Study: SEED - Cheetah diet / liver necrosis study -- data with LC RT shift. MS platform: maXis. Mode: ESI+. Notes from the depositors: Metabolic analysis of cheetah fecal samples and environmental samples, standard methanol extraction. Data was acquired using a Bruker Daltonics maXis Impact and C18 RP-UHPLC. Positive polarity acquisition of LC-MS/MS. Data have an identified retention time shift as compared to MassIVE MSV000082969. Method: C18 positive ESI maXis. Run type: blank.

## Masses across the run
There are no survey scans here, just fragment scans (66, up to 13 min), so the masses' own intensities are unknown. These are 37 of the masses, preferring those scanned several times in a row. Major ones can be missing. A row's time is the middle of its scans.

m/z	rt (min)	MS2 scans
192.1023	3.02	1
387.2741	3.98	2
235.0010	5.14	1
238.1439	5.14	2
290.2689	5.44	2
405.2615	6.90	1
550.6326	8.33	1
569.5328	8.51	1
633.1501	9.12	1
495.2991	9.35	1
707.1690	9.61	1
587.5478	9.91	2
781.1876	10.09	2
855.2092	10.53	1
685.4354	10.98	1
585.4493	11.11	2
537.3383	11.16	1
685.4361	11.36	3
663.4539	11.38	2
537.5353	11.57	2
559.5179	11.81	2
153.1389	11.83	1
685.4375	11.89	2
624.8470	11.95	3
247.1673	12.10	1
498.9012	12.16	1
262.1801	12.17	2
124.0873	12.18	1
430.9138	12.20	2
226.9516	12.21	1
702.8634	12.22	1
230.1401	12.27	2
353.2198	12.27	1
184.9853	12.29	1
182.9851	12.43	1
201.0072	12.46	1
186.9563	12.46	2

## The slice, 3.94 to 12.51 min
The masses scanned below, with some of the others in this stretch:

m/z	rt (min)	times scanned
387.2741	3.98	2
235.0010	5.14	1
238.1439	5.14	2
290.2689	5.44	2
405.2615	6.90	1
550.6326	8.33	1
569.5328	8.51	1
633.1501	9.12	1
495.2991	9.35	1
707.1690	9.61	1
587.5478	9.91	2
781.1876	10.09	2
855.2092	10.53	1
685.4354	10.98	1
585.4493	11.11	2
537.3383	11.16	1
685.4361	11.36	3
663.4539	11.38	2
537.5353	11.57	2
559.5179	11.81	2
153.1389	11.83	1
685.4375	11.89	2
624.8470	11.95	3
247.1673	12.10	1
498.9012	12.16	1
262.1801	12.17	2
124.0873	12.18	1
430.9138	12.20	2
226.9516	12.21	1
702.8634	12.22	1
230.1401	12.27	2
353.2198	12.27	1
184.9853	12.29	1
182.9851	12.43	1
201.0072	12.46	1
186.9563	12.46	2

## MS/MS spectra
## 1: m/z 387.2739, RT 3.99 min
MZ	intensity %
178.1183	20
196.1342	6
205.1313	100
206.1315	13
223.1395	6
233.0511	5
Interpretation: Ion formula C20H36N4NaO2+; adduct and structure open. Estimated probability 0.98.

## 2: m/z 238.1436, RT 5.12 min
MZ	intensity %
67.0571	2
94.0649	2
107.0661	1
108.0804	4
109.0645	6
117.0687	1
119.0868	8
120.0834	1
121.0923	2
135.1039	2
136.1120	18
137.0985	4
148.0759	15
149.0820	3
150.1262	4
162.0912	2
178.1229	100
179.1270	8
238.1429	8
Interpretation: Neutral losses: C2H4O2 to 178.1229. C13H20NO3+; most likely C13H19NO3 as [M+H]+. No structure assigned. Estimated probability 0.86.

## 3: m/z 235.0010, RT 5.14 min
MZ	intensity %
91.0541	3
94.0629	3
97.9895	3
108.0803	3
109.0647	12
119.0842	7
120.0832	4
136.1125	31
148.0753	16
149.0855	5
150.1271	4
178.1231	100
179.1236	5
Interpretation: Formula: undetermined. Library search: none.

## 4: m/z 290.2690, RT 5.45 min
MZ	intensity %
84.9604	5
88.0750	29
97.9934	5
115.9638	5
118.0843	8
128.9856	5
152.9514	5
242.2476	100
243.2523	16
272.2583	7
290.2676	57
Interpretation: Ion formula probably C16H36NO3+. Estimated probability 0.50.
Candidates for C16H36NO3 [M]+, with the chance of each:
dodecyl-hydroxy-bis(2-hydroxyethyl)azanium, CCCCCCCCCCCC[N+](O)(CCO)CCO 43%
other 57%

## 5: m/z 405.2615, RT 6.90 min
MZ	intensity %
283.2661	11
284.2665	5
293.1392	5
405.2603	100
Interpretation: Ion formula probably C22H38NaO5+. A better scan would help confirm this.

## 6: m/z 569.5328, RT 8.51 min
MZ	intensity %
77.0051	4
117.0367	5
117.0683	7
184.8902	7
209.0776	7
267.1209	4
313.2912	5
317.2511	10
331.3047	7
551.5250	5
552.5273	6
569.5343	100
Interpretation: Reads as inorganic or metal-containing ion. A better scan would help confirm this. Estimated probability 0.78.

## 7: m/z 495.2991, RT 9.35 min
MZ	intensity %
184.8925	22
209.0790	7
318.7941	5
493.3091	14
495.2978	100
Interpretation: Ion formula probably C33H39N2O2+. A better scan would help confirm this.

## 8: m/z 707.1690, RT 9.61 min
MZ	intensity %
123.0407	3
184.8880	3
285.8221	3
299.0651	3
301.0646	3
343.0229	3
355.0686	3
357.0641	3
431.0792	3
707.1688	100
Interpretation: Reads as siloxane background ion. A better scan would help confirm this. Estimated probability 0.93.

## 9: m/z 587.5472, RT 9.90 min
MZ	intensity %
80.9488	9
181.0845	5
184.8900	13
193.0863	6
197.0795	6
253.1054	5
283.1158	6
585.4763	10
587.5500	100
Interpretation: Ion formula C36H72N2NaO2+; adduct and structure open. Another ion of the same compound would help confirm this.

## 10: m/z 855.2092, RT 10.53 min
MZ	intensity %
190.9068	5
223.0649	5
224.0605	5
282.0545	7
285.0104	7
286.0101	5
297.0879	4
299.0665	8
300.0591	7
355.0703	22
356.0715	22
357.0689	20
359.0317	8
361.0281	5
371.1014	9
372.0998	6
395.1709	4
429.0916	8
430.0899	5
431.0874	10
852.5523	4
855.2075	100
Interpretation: Reads as siloxane background ion. A better scan would help confirm this. Estimated probability 0.93.

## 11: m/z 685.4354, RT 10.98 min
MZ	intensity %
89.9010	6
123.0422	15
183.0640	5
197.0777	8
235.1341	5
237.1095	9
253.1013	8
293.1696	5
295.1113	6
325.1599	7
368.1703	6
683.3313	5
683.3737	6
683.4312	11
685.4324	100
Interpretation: Ion formula probably C42H63NaO4P+. Another ion of the same compound would help confirm this.

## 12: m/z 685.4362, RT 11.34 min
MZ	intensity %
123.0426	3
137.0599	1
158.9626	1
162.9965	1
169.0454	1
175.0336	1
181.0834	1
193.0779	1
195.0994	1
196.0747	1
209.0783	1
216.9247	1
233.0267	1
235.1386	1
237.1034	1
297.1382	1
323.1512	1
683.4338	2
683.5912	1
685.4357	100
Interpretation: Ion formula probably C42H63NaO4P+. A better scan would help confirm this.

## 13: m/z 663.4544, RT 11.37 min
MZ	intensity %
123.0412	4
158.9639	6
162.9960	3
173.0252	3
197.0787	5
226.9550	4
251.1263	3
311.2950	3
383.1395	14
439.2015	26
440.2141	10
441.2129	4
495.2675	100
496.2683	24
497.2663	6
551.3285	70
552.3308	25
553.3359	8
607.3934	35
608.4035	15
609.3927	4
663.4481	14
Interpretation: [M+H]+ of Tris(2,4-di-tert-butylphenyl)phosphate (C42H63O4P); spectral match. c1(C(C)(C)C)ccc(OP(=O)(Oc2ccc(C(C)(C)C)cc2C(C)(C)C)Oc2ccc(C(C)(C)C)cc2C(C)(C)C)c(C(C)(C)C)c1

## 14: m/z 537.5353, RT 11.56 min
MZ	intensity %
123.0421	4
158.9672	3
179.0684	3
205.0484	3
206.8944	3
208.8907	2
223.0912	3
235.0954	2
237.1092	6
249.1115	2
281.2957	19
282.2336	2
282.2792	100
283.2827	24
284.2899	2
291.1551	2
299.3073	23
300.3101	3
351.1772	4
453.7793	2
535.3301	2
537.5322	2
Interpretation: C34H69N2O2+; most likely C34H68N2O2 as [M+H]+. No structure assigned. A better scan would help confirm this. Estimated probability 0.73.
Candidates for C34H68N2O2 [M+H]+, with the chance of each:
N-[2-(hexadecanoylamino)ethyl]hexadecanamide, CCCCCCCCCCCCCCCC(=O)NCCNC(=O)CCCCCCCCCCCCCCC 32%
2-hexyl-N-[2-(2-hexyldecanoylamino)ethyl]decanamide, CCCCCCCCC(CCCCCC)C(=O)NCCNC(=O)C(CCCCCC)CCCCCCCC 5%
other 63%

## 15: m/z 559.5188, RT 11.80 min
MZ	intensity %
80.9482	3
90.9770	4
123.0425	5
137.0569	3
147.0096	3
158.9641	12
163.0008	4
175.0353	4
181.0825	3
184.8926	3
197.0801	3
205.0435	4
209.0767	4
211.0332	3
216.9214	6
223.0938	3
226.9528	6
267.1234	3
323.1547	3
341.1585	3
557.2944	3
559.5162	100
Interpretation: Reads as inorganic or metal-containing ion. A better scan would help confirm this. Estimated probability 0.78.

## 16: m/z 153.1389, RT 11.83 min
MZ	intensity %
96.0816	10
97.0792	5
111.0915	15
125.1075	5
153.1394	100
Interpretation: Ion formula C9H17N2+; adduct and structure open. Estimated probability 1.00.

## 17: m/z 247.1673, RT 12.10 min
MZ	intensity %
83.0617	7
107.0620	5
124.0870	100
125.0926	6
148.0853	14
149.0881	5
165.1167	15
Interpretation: Ion formula probably C12H19N6+. Another ion of the same compound would help confirm this. Estimated probability 0.80.

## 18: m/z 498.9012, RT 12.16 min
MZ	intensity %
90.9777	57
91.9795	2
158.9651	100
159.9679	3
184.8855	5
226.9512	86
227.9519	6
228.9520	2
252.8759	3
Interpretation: Reads as salt cluster ion. Estimated probability 0.96.

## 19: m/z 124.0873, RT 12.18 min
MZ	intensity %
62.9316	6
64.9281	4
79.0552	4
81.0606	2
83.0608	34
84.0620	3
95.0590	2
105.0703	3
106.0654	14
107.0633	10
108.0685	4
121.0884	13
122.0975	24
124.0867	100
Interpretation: Ion formula C6H10N3+; adduct and structure open.

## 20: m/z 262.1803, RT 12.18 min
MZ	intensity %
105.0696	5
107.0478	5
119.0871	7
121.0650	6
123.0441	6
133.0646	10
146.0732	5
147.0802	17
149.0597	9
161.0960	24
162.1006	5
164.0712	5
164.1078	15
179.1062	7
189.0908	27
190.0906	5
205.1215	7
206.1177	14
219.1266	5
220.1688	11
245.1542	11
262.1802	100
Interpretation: Ion formula C16H24NO2+; adduct and structure open. Estimated probability 0.98.

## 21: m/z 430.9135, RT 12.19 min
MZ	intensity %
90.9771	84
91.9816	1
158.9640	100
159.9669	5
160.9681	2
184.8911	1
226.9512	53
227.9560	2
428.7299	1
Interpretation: Reads as salt cluster ion. Estimated probability 0.84.

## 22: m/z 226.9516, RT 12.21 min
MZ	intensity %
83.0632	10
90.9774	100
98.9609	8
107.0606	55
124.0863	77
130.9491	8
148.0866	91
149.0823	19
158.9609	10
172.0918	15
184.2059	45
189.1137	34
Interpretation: Reads as salt cluster ion. A better scan would help confirm this. Estimated probability 0.78.

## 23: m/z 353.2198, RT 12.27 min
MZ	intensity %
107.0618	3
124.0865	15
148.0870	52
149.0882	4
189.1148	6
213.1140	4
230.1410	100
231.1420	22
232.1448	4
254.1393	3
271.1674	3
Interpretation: Probably not a sample metabolite as such: magnesium adduct ion, MgC13H35N3O4S+. A better scan would help confirm this. Estimated probability 0.69.

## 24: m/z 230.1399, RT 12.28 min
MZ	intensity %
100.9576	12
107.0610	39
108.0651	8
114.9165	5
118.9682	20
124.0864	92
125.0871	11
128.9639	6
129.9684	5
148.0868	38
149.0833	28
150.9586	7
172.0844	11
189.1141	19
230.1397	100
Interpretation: Ion formula probably C12H16N5+. A better scan would help confirm this. Estimated probability 0.81.

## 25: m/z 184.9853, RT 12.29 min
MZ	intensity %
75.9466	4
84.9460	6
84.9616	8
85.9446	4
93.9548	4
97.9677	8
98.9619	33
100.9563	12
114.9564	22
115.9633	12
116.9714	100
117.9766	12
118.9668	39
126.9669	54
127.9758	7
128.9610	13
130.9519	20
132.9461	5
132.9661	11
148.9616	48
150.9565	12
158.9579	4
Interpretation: Reads as inorganic or metal-containing ion. Estimated probability 0.80.

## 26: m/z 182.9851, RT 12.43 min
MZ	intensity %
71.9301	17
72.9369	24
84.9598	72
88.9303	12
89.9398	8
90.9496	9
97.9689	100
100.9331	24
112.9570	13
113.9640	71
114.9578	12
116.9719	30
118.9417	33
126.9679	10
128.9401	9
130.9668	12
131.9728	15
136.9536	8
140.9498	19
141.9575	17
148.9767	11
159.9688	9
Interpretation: Reads as inorganic or metal-containing ion. Estimated probability 0.80.

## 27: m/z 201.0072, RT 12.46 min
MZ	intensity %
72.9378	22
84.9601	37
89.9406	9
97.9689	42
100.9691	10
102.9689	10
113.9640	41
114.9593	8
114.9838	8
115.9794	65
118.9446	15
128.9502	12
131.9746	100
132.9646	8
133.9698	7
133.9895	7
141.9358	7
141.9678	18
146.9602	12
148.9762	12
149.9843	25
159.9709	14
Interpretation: Reads as inorganic or metal-containing ion. Estimated probability 0.80.

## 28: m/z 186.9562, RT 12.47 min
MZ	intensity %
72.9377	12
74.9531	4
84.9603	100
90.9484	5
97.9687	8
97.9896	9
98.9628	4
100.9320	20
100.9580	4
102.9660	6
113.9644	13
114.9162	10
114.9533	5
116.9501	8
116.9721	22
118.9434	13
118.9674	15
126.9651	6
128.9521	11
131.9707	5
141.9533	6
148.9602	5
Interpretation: Reads as inorganic or metal-containing ion. Estimated probability 0.80.

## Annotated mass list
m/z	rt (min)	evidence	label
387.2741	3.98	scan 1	C20H36N4NaO2+
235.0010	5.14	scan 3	unknown
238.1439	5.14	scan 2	probably C13H19NO3 [M+H]+
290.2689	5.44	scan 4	tentatively C16H36NO3+
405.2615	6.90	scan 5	tentatively C22H38NaO5+
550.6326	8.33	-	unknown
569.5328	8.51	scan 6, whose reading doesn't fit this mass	unknown
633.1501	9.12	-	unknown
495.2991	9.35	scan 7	tentatively C33H39N2O2+
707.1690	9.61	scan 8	probably a siloxane background ion
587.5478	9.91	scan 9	probably C36H72N2NaO2+
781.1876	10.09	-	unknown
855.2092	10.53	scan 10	probably a siloxane background ion
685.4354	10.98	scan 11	tentatively C42H63NaO4P+
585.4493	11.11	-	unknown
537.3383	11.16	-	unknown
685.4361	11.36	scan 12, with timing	probably [M+Na]+ of the molecule that gives 663.4539 (putatively Tris(2,4-di-tert-butylphenyl)phosphate), usually a lab contaminant
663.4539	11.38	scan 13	putatively Tris(2,4-di-tert-butylphenyl)phosphate, C42H63O4P [M+H]+, usually a lab contaminant
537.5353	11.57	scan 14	probably C34H68N2O2 [M+H]+
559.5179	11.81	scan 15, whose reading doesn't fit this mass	unknown
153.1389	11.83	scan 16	C9H17N2+
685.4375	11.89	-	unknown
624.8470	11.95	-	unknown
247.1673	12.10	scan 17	tentatively C12H19N6+
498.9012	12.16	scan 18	probably a salt cluster ion
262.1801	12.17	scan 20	C16H24NO2+
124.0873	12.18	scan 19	probably C6H10N3+
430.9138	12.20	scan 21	probably a salt cluster ion
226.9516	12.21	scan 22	probably a salt cluster ion
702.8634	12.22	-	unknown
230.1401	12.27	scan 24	tentatively C12H16N5+
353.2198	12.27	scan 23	probably a magnesium adduct ion
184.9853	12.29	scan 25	probably an inorganic or metal-containing ion
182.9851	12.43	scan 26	probably an inorganic or metal-containing ion
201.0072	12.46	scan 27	probably an inorganic or metal-containing ion
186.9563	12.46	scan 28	probably an inorganic or metal-containing ion

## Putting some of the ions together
- At 11.38 min, 2 masses probably come from one molecule, putatively Tris(2,4-di-tert-butylphenyl)phosphate (C42H63O4P), usually a lab contaminant: 663.4539 [M+H]+ and 685.4361 [M+Na]+.